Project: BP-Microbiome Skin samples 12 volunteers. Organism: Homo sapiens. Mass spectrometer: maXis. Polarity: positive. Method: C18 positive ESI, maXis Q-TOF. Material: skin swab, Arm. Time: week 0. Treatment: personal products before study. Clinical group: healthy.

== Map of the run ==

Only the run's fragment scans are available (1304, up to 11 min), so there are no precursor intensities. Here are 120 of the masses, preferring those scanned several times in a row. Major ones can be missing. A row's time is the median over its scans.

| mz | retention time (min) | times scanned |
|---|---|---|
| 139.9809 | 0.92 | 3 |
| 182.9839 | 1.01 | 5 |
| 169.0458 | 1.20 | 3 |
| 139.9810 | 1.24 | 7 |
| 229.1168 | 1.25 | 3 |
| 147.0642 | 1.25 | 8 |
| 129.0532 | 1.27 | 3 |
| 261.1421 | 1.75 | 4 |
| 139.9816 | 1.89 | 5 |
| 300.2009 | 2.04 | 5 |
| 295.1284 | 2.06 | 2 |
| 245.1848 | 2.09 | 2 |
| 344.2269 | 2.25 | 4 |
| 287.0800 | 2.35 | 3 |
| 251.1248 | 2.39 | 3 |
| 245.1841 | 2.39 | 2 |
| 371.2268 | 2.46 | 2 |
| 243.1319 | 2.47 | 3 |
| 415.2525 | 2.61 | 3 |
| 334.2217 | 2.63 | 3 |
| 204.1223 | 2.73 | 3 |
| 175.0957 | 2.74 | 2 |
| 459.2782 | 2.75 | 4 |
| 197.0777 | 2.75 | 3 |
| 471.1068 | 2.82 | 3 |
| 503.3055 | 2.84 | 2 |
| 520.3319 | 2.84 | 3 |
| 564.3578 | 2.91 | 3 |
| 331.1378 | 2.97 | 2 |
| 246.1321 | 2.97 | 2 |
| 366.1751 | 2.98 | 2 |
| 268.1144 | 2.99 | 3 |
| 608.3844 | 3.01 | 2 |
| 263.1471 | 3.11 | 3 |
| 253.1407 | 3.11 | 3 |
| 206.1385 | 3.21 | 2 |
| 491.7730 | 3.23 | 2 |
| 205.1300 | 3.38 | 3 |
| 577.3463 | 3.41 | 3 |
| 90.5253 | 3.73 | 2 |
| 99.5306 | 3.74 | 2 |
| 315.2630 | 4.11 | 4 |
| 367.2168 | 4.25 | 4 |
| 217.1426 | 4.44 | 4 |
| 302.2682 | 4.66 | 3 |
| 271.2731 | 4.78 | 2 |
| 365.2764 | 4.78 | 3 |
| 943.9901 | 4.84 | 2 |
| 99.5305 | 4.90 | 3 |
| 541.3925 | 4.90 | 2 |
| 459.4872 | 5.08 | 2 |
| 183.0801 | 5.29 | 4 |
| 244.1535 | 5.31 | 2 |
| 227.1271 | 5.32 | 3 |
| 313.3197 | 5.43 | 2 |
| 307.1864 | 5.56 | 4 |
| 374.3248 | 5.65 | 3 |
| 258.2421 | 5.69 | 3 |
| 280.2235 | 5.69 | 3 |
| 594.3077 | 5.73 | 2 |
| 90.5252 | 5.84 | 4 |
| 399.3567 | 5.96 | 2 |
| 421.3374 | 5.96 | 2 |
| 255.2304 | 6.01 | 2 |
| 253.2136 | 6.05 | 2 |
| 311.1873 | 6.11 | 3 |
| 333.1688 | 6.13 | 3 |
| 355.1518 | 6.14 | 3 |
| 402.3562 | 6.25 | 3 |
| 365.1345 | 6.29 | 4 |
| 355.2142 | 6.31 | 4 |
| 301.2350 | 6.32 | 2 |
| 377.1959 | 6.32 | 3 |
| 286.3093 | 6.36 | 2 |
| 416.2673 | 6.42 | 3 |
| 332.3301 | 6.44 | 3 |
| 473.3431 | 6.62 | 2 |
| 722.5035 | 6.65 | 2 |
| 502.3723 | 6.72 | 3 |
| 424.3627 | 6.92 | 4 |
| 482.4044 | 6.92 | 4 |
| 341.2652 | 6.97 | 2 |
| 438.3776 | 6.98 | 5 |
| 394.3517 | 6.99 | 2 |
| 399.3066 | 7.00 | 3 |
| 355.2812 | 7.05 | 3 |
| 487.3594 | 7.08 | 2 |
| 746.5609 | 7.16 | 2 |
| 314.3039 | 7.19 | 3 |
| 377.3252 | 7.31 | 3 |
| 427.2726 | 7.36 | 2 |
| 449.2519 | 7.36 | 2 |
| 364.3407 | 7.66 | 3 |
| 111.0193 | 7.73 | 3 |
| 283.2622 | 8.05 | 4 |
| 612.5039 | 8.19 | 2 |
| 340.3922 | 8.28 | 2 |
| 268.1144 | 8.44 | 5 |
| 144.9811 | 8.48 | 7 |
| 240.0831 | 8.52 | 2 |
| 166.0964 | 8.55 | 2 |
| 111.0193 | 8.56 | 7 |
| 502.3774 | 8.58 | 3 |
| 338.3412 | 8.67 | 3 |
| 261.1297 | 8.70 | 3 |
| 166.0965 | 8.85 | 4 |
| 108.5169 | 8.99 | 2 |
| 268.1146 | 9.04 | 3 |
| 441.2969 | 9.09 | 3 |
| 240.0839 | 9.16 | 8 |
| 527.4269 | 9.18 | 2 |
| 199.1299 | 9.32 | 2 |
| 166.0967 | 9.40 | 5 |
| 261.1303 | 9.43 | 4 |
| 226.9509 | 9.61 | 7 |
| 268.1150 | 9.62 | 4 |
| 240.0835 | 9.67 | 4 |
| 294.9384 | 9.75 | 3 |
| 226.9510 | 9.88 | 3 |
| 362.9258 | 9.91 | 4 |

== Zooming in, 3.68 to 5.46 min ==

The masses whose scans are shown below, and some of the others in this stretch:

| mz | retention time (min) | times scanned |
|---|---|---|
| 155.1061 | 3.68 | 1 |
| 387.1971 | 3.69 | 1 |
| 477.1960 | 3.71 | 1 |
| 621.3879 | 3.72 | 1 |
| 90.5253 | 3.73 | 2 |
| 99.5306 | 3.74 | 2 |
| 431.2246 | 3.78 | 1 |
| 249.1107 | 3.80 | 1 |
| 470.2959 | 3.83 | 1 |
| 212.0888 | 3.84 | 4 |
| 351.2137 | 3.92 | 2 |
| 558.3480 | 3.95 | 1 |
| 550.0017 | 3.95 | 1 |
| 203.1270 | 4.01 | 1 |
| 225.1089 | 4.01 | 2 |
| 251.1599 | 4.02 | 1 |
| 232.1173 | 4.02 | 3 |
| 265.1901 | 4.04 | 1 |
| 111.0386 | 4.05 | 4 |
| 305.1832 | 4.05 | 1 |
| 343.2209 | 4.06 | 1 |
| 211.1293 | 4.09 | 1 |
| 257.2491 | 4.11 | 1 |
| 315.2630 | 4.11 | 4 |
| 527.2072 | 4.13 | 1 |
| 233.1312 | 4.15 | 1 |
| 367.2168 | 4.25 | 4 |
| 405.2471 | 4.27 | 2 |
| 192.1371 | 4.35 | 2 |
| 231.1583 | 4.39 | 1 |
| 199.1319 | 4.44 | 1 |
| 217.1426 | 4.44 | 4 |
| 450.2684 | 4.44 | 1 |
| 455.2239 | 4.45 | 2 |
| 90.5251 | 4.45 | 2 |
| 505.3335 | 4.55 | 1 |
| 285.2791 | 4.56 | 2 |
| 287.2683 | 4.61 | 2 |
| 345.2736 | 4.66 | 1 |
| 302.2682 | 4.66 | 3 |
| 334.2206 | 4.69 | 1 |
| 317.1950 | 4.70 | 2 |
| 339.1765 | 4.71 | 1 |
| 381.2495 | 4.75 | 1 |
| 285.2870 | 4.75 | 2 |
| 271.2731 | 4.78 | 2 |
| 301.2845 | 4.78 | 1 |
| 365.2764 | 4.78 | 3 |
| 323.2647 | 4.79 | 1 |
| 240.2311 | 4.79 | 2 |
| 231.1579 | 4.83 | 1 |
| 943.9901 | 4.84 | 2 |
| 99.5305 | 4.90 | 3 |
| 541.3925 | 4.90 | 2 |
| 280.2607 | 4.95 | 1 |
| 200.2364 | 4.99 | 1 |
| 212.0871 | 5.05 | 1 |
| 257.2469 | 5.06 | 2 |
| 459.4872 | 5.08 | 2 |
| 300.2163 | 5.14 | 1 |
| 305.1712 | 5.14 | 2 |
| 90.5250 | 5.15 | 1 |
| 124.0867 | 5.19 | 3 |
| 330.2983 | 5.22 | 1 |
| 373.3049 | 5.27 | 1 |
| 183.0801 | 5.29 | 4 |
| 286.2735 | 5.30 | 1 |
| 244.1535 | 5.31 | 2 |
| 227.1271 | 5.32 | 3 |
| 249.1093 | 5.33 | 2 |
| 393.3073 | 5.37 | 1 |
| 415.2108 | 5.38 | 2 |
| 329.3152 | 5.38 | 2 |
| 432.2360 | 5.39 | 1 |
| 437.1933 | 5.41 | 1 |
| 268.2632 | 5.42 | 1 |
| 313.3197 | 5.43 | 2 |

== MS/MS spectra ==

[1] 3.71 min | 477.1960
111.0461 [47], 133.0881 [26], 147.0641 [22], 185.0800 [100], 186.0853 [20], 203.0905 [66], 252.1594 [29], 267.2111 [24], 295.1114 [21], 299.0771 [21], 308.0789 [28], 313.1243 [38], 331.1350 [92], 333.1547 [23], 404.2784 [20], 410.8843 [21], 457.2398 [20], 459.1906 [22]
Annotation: Ion formula probably C21H33O12+. Some main peaks are unassigned, so the spectrum may be mixed.

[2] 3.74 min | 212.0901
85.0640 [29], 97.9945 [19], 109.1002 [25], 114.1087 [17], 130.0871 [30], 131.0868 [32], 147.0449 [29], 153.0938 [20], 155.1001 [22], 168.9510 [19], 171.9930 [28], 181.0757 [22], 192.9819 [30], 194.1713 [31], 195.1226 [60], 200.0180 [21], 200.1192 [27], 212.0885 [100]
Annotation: Ion formula probably C8H15NNaO4+. This ion alone may not settle the call. Some main peaks are unassigned, so the spectrum may be mixed.

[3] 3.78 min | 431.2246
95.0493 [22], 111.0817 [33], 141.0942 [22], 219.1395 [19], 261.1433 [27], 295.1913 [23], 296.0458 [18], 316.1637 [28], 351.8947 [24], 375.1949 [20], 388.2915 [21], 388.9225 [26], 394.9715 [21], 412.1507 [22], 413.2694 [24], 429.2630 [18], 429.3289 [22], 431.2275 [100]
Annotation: Fragments with one fitting formula: 111.0817 C7H11O+.

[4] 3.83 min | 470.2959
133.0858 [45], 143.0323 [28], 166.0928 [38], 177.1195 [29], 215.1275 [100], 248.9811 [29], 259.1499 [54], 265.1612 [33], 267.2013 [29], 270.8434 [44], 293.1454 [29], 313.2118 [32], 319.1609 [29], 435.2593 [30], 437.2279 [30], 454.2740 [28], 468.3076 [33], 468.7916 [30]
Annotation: Neutral losses: H2O + NH3 to 435.2593.

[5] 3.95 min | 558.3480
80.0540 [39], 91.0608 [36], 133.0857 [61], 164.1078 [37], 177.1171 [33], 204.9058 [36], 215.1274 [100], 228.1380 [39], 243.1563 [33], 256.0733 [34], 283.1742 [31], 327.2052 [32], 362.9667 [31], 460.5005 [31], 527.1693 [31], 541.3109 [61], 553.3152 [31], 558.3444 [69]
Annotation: The ion is C25H52NO12+. A better scan would help confirm this. Some main peaks are unassigned, so the spectrum may be mixed.

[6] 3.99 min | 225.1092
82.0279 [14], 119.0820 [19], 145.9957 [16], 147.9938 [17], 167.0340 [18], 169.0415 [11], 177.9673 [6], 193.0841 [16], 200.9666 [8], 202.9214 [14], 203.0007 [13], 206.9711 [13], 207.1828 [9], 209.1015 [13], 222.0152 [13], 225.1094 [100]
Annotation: The ion is C10H18NaO4+. This ion alone may not settle the call.

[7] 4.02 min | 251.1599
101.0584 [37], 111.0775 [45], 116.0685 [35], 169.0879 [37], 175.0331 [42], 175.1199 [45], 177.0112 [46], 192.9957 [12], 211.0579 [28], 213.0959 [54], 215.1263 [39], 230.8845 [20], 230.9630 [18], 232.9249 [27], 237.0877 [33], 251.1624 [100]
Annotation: Ion formula probably C10H23N2O5+. This ion alone may not settle the call. Some main peaks are unassigned, so the spectrum may be mixed.

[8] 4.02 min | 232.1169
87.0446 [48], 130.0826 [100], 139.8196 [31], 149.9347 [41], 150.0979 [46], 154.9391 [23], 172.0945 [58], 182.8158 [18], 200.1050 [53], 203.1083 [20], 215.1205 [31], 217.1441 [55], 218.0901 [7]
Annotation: Neutral losses: C2H4O2 to 172.0945. Fragments with one fitting formula: 87.0446 C4H7O2+.

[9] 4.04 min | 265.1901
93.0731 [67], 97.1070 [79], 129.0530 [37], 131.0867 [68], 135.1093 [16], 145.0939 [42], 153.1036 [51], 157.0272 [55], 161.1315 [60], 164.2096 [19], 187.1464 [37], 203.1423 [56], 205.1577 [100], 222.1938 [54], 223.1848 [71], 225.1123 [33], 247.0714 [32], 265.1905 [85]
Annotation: The ion is C15H25N2O2+. A better scan would help confirm this.

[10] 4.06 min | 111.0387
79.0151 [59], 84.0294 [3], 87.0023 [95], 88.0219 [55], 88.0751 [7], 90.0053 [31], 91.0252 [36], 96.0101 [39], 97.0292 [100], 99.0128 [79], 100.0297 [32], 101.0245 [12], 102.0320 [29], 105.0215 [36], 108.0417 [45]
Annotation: Unassigned.

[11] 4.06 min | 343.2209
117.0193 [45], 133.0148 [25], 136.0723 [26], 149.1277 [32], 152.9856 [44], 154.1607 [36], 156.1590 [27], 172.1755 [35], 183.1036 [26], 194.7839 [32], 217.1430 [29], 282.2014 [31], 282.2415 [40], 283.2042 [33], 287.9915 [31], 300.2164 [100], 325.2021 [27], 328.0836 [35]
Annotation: Neutral losses: HNCO to 300.2164.

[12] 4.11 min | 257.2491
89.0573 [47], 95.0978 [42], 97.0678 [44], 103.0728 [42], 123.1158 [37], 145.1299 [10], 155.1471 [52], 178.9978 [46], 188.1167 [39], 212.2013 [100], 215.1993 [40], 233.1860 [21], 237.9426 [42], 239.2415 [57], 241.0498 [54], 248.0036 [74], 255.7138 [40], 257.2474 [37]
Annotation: Ion formula probably C16H33O2+. A better scan would help confirm this. Some main peaks are unassigned, so the spectrum may be mixed.

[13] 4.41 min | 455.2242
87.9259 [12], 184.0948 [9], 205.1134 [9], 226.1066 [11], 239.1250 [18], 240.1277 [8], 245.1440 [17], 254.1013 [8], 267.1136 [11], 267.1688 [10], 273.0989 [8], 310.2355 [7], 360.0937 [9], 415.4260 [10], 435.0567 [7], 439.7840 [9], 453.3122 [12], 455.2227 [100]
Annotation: Ion formula probably C21H36NaO9+. This ion alone may not settle the call.

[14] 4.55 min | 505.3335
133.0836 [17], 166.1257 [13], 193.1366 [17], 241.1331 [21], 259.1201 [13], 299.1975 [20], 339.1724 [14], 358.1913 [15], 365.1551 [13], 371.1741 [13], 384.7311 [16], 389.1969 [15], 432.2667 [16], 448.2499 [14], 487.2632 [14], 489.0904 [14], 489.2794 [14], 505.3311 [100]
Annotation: Ion formula probably C24H50NaO9+. This ion alone may not settle the call. Some main peaks are unassigned, so the spectrum may be mixed.

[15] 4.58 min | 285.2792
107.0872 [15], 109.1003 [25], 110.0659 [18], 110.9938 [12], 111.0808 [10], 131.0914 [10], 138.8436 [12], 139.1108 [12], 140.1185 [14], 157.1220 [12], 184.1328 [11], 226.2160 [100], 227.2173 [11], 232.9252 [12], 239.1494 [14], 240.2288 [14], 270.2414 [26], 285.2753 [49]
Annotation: Ion formula probably C18H37O2+. A better scan would help confirm this. Some main peaks are unassigned, so the spectrum may be mixed.

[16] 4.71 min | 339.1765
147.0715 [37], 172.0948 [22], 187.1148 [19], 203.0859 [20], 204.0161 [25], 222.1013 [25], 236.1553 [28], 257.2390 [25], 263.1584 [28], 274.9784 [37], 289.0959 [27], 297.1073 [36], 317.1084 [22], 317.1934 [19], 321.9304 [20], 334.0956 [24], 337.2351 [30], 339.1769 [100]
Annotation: Ion formula probably C16H28NaO6+. This ion alone may not settle the call. Some main peaks are unassigned, so the spectrum may be mixed.

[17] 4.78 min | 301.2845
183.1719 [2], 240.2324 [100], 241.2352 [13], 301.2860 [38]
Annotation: Likely lauramidopropyl dimethylamine oxide, CCCCCCCCCCCC(=O)NCCC[N+](C)(C)[O-] or a close isomer (C17H36N2O2, [M+H]+). Likely class: Fatty Acyls.
Peaks:
  m/z 240.2324 C15H30NO+ loss of C2H7NO
  m/z 301.2860 precursor

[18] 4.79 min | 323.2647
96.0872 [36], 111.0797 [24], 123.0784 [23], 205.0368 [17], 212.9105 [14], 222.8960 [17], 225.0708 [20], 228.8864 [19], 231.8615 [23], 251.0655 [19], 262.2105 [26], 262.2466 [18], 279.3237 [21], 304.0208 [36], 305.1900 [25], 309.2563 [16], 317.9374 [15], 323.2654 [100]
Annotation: Elutes with scan 17, and together they fit one molecule, C17H36N2O2, as [M+H]+ there and [M+Na]+ here. That would make the ion C17H36N2NaO2+.

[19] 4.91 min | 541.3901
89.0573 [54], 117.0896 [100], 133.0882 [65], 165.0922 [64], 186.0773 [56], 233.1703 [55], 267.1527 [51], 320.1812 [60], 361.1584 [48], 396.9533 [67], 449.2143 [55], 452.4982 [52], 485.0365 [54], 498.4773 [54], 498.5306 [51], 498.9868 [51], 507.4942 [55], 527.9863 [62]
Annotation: Ion formula probably C27H57O10+. A better scan would help confirm this. Some main peaks are unassigned, so the spectrum may be mixed.

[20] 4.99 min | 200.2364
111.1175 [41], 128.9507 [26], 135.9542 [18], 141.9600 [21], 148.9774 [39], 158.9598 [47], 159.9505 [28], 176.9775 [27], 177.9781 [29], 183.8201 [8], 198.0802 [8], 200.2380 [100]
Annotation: Ion formula probably C13H30N+. A better scan would help confirm this. Some main peaks are unassigned, so the spectrum may be mixed.

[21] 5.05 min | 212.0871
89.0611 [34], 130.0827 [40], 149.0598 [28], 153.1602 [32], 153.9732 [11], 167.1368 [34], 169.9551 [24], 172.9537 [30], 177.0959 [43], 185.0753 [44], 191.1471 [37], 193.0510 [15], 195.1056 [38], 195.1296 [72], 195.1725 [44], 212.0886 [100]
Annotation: Neutral losses: HCN to 185.0753.

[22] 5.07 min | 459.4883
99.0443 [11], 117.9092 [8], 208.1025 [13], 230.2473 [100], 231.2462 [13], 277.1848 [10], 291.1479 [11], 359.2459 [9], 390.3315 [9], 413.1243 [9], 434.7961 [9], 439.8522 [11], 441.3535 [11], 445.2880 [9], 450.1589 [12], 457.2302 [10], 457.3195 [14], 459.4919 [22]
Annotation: Ion formula probably C28H63N2O2+. A better scan would help confirm this.

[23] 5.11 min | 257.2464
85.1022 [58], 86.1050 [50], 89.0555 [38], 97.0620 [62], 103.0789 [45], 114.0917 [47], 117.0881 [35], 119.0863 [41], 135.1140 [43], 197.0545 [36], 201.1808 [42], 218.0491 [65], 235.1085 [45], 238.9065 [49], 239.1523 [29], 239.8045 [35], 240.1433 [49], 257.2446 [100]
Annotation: Ion formula probably C16H33O2+. A better scan would help confirm this. Some main peaks are unassigned, so the spectrum may be mixed.

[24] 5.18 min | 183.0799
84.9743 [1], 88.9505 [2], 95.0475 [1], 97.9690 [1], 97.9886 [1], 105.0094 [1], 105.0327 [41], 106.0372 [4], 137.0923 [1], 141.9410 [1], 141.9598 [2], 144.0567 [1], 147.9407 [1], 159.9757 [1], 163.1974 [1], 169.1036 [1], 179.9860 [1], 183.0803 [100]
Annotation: Tentatively Benzophenone, O=C(c1ccccc1)c1ccccc1 (C13H10O, [M+H]+). Likely class: Benzene and substituted derivatives. A better scan would help confirm this.
Peaks:
  m/z 105.0327 C7H5O+ loss of C6H6
  m/z 183.0803 precursor
Structure candidates for C13H10O [M+H]+, most likely first:
  Benzophenone, O=C(c1ccccc1)c1ccccc1 (70%)
  1-phenylhepta-3,5-diyn-1-one, CC#CC#CCC(=O)c1ccccc1 (6%)
  2-cyclopenta-2,4-dien-1-ylidene-1-phenylethanone, O=C(C=C1C=CC=C1)c1ccccc1 (4%)
  C=C1C=CC=C1C(=O)c1ccccc1 (in silico) (3%)
  not listed (17%)

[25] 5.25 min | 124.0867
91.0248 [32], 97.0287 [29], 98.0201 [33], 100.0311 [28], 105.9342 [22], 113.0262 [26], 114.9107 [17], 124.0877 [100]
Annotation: Ion formula probably C6H10N3+. A better scan would help confirm this.

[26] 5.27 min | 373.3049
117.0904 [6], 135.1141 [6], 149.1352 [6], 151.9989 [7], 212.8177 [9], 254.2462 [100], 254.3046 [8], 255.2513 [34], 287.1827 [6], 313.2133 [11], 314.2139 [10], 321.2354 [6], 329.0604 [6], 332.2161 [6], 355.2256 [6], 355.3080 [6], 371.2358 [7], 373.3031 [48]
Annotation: Ion formula probably C20H41N2O4+.
Peaks:
  m/z 117.0904 C6H13O2+
  m/z 135.1141 C5H15N2O2+
  m/z 254.2462 C16H32NO+ loss of C4H9NO3
  m/z 373.3031 precursor
Structure candidates for C20H40N2O4 [M+H]+, most likely first:
  CCCCCCCCCCCCCC(=O)NCCN(CCO)CC(=O)O (38%)
  not listed (62%)

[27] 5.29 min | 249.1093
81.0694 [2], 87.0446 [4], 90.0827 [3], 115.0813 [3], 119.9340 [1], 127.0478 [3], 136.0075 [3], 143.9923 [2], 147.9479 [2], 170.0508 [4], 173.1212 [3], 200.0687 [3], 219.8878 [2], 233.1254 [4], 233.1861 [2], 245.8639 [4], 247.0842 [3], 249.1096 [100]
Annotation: Ion formula probably C12H18NaO4+. This ion alone may not settle the call.

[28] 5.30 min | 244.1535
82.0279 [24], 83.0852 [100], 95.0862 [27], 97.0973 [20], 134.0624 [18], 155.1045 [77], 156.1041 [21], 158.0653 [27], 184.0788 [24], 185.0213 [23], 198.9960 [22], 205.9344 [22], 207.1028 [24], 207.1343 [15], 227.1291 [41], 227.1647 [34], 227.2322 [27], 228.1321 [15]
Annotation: Ion formula probably C12H22NO4+. Some main peaks are unassigned, so the spectrum may be mixed.

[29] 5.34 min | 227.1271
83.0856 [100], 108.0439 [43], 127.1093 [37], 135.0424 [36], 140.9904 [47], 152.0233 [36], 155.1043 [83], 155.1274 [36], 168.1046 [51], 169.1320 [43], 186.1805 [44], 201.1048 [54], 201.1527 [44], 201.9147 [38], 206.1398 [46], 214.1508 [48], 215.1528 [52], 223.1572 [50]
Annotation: Ion formula probably C12H19O4+. A better scan would help confirm this. Some main peaks are unassigned, so the spectrum may be mixed.

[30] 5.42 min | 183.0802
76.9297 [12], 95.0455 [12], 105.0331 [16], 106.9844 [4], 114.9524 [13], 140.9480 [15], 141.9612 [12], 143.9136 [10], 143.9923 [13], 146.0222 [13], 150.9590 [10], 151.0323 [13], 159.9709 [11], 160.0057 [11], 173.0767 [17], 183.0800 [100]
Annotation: Ion formula probably C13H11O+. A better scan would help confirm this. Some main peaks are unassigned, so the spectrum may be mixed.

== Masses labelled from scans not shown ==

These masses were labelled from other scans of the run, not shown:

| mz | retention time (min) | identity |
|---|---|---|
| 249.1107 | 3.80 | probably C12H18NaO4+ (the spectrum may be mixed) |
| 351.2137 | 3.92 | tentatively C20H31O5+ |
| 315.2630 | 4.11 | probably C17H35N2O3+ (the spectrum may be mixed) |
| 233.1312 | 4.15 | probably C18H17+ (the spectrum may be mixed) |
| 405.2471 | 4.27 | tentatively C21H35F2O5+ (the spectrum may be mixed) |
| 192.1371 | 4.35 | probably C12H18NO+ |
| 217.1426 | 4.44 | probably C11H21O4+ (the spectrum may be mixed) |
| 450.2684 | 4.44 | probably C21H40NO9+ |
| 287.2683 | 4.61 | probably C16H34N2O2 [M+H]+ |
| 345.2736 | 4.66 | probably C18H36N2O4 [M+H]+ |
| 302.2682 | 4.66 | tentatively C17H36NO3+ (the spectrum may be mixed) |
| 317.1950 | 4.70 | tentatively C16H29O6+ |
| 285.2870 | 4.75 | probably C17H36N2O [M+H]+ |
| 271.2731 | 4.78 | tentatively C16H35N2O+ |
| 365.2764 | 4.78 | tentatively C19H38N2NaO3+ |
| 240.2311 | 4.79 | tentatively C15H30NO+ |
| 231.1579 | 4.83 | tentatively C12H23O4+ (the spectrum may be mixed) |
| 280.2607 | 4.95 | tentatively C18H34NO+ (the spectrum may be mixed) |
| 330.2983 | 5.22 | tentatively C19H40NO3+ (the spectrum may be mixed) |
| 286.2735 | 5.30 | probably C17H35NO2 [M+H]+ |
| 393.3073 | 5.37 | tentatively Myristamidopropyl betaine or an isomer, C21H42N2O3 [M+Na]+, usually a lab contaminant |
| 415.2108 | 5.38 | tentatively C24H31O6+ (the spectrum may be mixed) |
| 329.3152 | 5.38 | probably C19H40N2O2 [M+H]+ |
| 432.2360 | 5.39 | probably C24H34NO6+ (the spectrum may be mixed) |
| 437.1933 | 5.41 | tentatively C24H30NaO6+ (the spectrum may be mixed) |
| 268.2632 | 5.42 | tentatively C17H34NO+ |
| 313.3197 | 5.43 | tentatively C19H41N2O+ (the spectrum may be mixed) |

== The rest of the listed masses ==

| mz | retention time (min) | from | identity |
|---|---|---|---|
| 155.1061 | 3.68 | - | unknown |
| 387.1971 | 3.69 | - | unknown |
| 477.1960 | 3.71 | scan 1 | tentatively C21H33O12+ (the spectrum may be mixed) |
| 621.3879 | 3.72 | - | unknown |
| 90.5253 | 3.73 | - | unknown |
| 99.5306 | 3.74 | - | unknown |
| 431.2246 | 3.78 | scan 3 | unknown |
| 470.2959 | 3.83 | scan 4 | unknown |
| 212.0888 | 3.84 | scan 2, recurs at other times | tentatively C8H15NNaO4+ (the spectrum may be mixed) (perhaps background, or a peak's tail) |
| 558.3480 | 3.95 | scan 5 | probably C25H52NO12+ (the spectrum may be mixed) |
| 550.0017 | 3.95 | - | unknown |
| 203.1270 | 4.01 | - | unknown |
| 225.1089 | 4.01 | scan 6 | probably C10H18NaO4+ |
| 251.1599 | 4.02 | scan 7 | tentatively C10H23N2O5+ (the spectrum may be mixed) |
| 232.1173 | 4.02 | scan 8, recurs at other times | unknown (perhaps background, or a peak's tail) |
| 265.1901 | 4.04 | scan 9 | probably C15H25N2O2+ |
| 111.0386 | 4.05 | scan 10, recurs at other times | unknown (perhaps background, or a peak's tail) |
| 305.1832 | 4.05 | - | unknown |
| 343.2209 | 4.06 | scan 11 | unknown |
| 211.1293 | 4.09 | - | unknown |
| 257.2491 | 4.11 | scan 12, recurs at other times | tentatively C16H33O2+ (the spectrum may be mixed) (perhaps background, or a peak's tail) |
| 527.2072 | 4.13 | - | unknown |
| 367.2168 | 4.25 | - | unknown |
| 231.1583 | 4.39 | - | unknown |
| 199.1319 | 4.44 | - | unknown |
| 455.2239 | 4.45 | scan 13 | tentatively C21H36NaO9+ |
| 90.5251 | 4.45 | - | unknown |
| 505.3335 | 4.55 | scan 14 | tentatively C24H50NaO9+ (the spectrum may be mixed) |
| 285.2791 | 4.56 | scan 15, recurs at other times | tentatively C18H37O2+ (the spectrum may be mixed) (perhaps background, or a peak's tail) |
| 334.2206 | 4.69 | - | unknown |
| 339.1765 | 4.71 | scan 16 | tentatively C16H28NaO6+ (the spectrum may be mixed) |
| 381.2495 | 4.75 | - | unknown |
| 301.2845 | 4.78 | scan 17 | likely lauramidopropyl dimethylamine oxide or an isomer, C17H36N2O2 [M+H]+, usually a lab contaminant |
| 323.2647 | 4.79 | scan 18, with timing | probably [M+Na]+ of the molecule that gives 301.2845 (likely lauramidopropyl dimethylamine oxide or an isomer), usually a lab contaminant |
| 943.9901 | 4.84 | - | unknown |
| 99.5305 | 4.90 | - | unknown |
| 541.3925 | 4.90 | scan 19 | tentatively C27H57O10+ (the spectrum may be mixed) |
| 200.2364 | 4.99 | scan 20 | tentatively C13H30N+ (the spectrum may be mixed) |
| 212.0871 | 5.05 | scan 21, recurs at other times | unknown (perhaps background, or a peak's tail) |
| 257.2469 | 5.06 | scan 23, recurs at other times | tentatively C16H33O2+ (the spectrum may be mixed) (perhaps background, or a peak's tail) |
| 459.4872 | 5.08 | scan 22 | tentatively C28H63N2O2+ |
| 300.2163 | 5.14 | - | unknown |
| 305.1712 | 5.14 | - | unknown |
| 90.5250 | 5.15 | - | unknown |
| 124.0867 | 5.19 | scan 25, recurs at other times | tentatively C6H10N3+ (perhaps background, or a peak's tail) |
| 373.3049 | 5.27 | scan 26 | tentatively C20H41N2O4+ |
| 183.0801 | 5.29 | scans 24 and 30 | tentatively Benzophenone, C13H10O [M+H]+, usually a lab contaminant |
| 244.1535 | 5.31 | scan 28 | tentatively C12H22NO4+ (the spectrum may be mixed) |
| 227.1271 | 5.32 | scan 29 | tentatively C12H19O4+ (the spectrum may be mixed) |
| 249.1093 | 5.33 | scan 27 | tentatively C12H18NaO4+ |

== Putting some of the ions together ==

- At 4.78 min, 2 masses probably come from one molecule, likely lauramidopropyl dimethylamine oxide or an isomer (C17H36N2O2), usually a lab contaminant: 301.2845 [M+H]+ and 323.2647 [M+Na]+.